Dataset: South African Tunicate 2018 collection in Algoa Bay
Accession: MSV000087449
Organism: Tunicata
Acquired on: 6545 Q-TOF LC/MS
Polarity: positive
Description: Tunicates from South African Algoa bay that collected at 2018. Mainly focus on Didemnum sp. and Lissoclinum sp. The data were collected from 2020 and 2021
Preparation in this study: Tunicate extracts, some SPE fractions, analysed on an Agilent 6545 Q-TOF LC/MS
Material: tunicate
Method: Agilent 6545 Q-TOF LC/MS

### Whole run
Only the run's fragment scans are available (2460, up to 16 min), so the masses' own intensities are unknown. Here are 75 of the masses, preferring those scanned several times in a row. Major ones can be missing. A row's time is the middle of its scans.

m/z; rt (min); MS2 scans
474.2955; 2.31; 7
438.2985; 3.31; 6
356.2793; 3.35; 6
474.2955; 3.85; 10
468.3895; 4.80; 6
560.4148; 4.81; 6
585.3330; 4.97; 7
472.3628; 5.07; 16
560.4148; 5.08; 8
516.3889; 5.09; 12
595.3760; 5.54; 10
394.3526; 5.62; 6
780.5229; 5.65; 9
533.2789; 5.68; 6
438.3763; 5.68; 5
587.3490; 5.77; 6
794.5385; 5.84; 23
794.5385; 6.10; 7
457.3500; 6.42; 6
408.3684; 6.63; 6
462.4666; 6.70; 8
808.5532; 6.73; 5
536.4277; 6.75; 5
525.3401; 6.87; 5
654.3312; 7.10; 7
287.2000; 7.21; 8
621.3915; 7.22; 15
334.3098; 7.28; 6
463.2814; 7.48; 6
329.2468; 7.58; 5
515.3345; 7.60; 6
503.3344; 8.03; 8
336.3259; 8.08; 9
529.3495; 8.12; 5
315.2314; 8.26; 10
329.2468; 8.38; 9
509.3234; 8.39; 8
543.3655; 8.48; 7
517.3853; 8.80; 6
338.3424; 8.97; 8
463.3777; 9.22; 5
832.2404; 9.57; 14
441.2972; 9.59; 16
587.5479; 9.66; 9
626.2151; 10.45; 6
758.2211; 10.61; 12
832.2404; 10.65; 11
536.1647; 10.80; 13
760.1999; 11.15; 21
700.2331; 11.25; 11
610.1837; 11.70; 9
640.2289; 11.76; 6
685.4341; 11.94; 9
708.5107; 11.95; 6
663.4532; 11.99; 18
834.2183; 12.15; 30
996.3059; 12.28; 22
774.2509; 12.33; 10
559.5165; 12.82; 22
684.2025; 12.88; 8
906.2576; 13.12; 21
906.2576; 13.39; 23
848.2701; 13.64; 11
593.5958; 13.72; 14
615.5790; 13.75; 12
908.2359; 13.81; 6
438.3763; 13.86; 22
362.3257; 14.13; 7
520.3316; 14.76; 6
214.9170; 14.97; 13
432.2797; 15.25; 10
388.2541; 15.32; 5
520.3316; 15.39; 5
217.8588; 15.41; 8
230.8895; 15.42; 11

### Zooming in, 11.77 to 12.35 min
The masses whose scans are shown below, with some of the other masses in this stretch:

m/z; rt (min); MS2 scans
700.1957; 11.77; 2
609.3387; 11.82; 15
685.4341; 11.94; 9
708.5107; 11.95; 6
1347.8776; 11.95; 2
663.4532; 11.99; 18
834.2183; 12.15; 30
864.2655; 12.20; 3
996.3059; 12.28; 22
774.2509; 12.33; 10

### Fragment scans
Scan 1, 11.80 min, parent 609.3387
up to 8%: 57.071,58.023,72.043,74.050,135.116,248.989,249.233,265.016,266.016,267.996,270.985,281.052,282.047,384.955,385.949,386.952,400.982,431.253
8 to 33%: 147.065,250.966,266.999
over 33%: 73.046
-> Likely siloxane background ion. (p = 0.95)

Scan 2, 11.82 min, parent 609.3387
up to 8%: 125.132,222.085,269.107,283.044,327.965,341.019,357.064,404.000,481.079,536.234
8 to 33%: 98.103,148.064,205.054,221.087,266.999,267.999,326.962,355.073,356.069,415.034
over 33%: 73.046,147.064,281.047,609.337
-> Likely siloxane background ion. (p = 0.95)

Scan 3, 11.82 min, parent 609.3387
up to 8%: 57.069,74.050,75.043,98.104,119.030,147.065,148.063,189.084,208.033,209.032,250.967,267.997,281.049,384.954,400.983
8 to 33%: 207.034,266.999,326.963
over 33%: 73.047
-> Likely siloxane background ion. (p = 0.95)

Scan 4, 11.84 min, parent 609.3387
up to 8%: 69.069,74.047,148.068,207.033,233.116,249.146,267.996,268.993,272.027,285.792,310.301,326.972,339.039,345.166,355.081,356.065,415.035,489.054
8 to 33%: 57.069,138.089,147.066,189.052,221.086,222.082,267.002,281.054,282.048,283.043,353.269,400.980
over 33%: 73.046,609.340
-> Likely siloxane background ion. (p = 0.95)

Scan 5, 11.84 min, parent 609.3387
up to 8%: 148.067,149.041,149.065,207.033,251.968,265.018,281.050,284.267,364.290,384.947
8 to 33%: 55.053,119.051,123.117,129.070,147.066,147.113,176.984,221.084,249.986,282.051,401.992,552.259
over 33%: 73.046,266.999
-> Likely siloxane background ion. This scan alone may not settle the call. (p = 0.93)

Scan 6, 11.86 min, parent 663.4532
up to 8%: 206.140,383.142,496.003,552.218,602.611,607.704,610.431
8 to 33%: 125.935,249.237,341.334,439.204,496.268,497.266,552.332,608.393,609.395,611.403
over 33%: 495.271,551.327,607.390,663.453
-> Likely formula C42H63O4P ([M+H]+, ion C42H64O4P+). This scan alone may not settle the call. (p = 0.81).
Structure candidates for C42H63O4P [M+H]+, most likely first: Tris(2,4-di-tert-butylphenyl)phosphate, CC(C)(C)c1ccc(OP(=O)(Oc2ccc(C(C)(C)C)cc2C(C)(C)C)Oc2ccc(C(C)(C)C)cc2C(C)(C)C)c(C(C)(C)C)c1: 28%; CC(C)(C)c1cc(OP(=O)(Oc2ccc(C(C)(C)C)cc2C(C)(C)C)Oc2ccc(C(C)(C)C)cc2C(C)(C)C)cc(C(C)(C)C)c1: 3%; other: 69%
Fragment ions: m/z 663.453 C42H64O4P+ precursor; m/z 607.390 C38H56O4P+; m/z 551.327 C34H48O4P+; m/z 439.204 C26H32O4P+; m/z 383.142 C22H24O4P+

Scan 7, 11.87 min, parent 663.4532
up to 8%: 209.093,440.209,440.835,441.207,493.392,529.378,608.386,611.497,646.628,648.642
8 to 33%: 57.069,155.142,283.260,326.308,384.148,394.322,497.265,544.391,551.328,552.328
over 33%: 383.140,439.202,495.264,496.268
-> By mass alone: 57.069 C4H9+. Candidate ion formulas, none certain: C42H64O4P+ 0.37. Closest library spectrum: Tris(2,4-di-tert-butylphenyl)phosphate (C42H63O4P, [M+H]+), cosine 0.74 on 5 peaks; too weak to name it.

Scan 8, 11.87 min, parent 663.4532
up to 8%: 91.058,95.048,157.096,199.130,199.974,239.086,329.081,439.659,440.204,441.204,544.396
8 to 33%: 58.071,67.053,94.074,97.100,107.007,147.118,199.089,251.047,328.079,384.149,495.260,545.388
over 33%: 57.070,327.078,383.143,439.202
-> Likely formula C42H63O4P ([M+H]+, ion C42H64O4P+). (p = 0.93). Likely class: Organic phosphoric acids and derivatives.
Structure candidates for C42H63O4P [M+H]+, most likely first: Tris(2,4-di-tert-butylphenyl)phosphate, CC(C)(C)c1ccc(OP(=O)(Oc2ccc(C(C)(C)C)cc2C(C)(C)C)Oc2ccc(C(C)(C)C)cc2C(C)(C)C)c(C(C)(C)C)c1: 45%; tris[2-(2,4,4-trimethylpentan-2-yl)phenyl] phosphate, CC(C)(C)CC(C)(C)c1ccccc1OP(=O)(Oc1ccccc1C(C)(C)CC(C)(C)C)Oc1ccccc1C(C)(C)CC(C)(C)C: 5%; other: 50%
Fragment ions: m/z 439.202 C26H32O4P+; m/z 327.078 C18H16O4P+; m/z 251.047 C12H12O4P+; m/z 239.086 C19H11+; m/z 97.100 C7H13+; m/z 57.070 C4H9+

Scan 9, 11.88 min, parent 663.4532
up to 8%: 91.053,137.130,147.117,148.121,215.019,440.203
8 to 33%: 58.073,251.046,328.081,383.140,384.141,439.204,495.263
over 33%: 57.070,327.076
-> Likely formula C42H63O4P ([M+H]+, ion C42H64O4P+). (p = 0.95). Likely class: Organic phosphoric acids and derivatives.
Structure candidates for C42H63O4P [M+H]+, most likely first: Tris(2,4-di-tert-butylphenyl)phosphate, CC(C)(C)c1ccc(OP(=O)(Oc2ccc(C(C)(C)C)cc2C(C)(C)C)Oc2ccc(C(C)(C)C)cc2C(C)(C)C)c(C(C)(C)C)c1: 46%; tris[2-(2,4,4-trimethylpentan-2-yl)phenyl] phosphate, CC(C)(C)CC(C)(C)c1ccccc1OP(=O)(Oc1ccccc1C(C)(C)CC(C)(C)C)Oc1ccccc1C(C)(C)CC(C)(C)C: 5%; other: 49%
Fragment ions: m/z 495.263 C30H40O4P+; m/z 439.204 C26H32O4P+; m/z 383.140 C22H24O4P+; m/z 327.076 C18H16O4P+; m/z 251.046 C12H12O4P+; m/z 147.117 C11H15+; m/z 57.070 C4H9+

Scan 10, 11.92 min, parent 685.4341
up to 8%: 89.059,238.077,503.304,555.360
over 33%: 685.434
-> Elutes with scan 6, and together they fit one molecule, C42H63O4P, as [M+H]+ there and [M+Na]+ here. So this ion is probably C42H63NaO4P+.
Fragment ions: m/z 685.434 C42H63NaO4P+ precursor; m/z 238.077 C19H10+•

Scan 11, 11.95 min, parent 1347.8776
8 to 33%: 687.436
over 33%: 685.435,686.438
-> Appears at about the same time as scan 6, and together they fit one molecule, C42H63O4P, as [M+H]+ there and [2M+Na]+ here. That would make the ion C84H126NaO8P2+.

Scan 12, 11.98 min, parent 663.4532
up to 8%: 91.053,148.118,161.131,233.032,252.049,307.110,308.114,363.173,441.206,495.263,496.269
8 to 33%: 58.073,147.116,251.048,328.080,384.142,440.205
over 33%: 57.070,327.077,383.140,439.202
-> Likely formula C42H63O4P ([M+H]+, ion C42H64O4P+). (p = 0.96). Likely class: Organic phosphoric acids and derivatives.
Structure candidates for C42H63O4P [M+H]+, most likely first: Tris(2,4-di-tert-butylphenyl)phosphate, CC(C)(C)c1ccc(OP(=O)(Oc2ccc(C(C)(C)C)cc2C(C)(C)C)Oc2ccc(C(C)(C)C)cc2C(C)(C)C)c(C(C)(C)C)c1: 47%; tris[2-(2,4,4-trimethylpentan-2-yl)phenyl] phosphate, CC(C)(C)CC(C)(C)c1ccccc1OP(=O)(Oc1ccccc1C(C)(C)CC(C)(C)C)Oc1ccccc1C(C)(C)CC(C)(C)C: 5%; other: 48%
Fragment ions: m/z 495.263 C30H40O4P+; m/z 439.202 C26H32O4P+; m/z 383.140 C22H24O4P+; m/z 327.077 C18H16O4P+; m/z 147.116 C11H15+; m/z 57.070 C4H9+

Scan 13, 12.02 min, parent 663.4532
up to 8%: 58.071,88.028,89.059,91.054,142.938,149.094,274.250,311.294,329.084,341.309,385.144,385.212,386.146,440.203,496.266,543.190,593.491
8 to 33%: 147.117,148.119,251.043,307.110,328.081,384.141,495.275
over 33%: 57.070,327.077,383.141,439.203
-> Likely formula C42H63O4P ([M+H]+, ion C42H64O4P+). (p = 0.95). Likely class: Organic phosphoric acids and derivatives.
Structure candidates for C42H63O4P [M+H]+, most likely first: Tris(2,4-di-tert-butylphenyl)phosphate, CC(C)(C)c1ccc(OP(=O)(Oc2ccc(C(C)(C)C)cc2C(C)(C)C)Oc2ccc(C(C)(C)C)cc2C(C)(C)C)c(C(C)(C)C)c1: 46%; tris[2-(2,4,4-trimethylpentan-2-yl)phenyl] phosphate, CC(C)(C)CC(C)(C)c1ccccc1OP(=O)(Oc1ccccc1C(C)(C)CC(C)(C)C)Oc1ccccc1C(C)(C)CC(C)(C)C: 5%; other: 49%
Fragment ions: m/z 439.203 C26H32O4P+; m/z 383.141 C22H24O4P+; m/z 327.077 C18H16O4P+; m/z 147.117 C11H15+; m/z 91.054 C7H7+; m/z 57.070 C4H9+

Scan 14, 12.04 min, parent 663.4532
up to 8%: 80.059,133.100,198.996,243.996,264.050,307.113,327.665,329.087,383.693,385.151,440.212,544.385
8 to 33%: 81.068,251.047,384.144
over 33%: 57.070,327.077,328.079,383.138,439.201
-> Likely formula C42H63O4P ([M+H]+, ion C42H64O4P+). (p = 0.95). Likely class: Organic phosphoric acids and derivatives.
Structure candidates for C42H63O4P [M+H]+, most likely first: Tris(2,4-di-tert-butylphenyl)phosphate, CC(C)(C)c1ccc(OP(=O)(Oc2ccc(C(C)(C)C)cc2C(C)(C)C)Oc2ccc(C(C)(C)C)cc2C(C)(C)C)c(C(C)(C)C)c1: 46%; tris[2-(2,4,4-trimethylpentan-2-yl)phenyl] phosphate, CC(C)(C)CC(C)(C)c1ccccc1OP(=O)(Oc1ccccc1C(C)(C)CC(C)(C)C)Oc1ccccc1C(C)(C)CC(C)(C)C: 5%; other: 49%
Fragment ions: m/z 439.201 C26H32O4P+; m/z 327.077 C18H16O4P+; m/z 251.047 C12H12O4P+; m/z 57.070 C4H9+

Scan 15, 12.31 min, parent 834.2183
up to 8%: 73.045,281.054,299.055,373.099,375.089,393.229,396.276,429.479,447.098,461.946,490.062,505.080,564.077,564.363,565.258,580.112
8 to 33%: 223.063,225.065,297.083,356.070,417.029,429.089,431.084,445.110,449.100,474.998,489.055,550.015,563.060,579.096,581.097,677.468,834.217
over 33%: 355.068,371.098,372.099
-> Likely siloxane background ion. This scan alone may not settle the call. (p = 0.93)

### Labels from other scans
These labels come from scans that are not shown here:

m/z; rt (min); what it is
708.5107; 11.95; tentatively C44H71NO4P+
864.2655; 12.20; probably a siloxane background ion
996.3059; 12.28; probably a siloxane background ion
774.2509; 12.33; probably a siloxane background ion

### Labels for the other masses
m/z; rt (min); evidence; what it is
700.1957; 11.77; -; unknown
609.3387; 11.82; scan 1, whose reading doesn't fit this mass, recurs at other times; unknown (perhaps background, or a peak's tail)
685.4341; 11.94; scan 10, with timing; probably [M+Na]+ of the molecule that gives 663.4532 (C42H63O4P)
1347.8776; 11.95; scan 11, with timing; probably [2M+Na]+ of the molecule that gives 663.4532 (C42H63O4P)
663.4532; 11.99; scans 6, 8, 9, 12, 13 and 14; probably C42H63O4P [M+H]+
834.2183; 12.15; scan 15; probably a siloxane background ion

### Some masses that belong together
- At 11.99 min, 3 masses probably come from one molecule, C42H63O4P: 663.4532 [M+H]+, 685.4341 [M+Na]+ and 1347.8776 [2M+Na]+.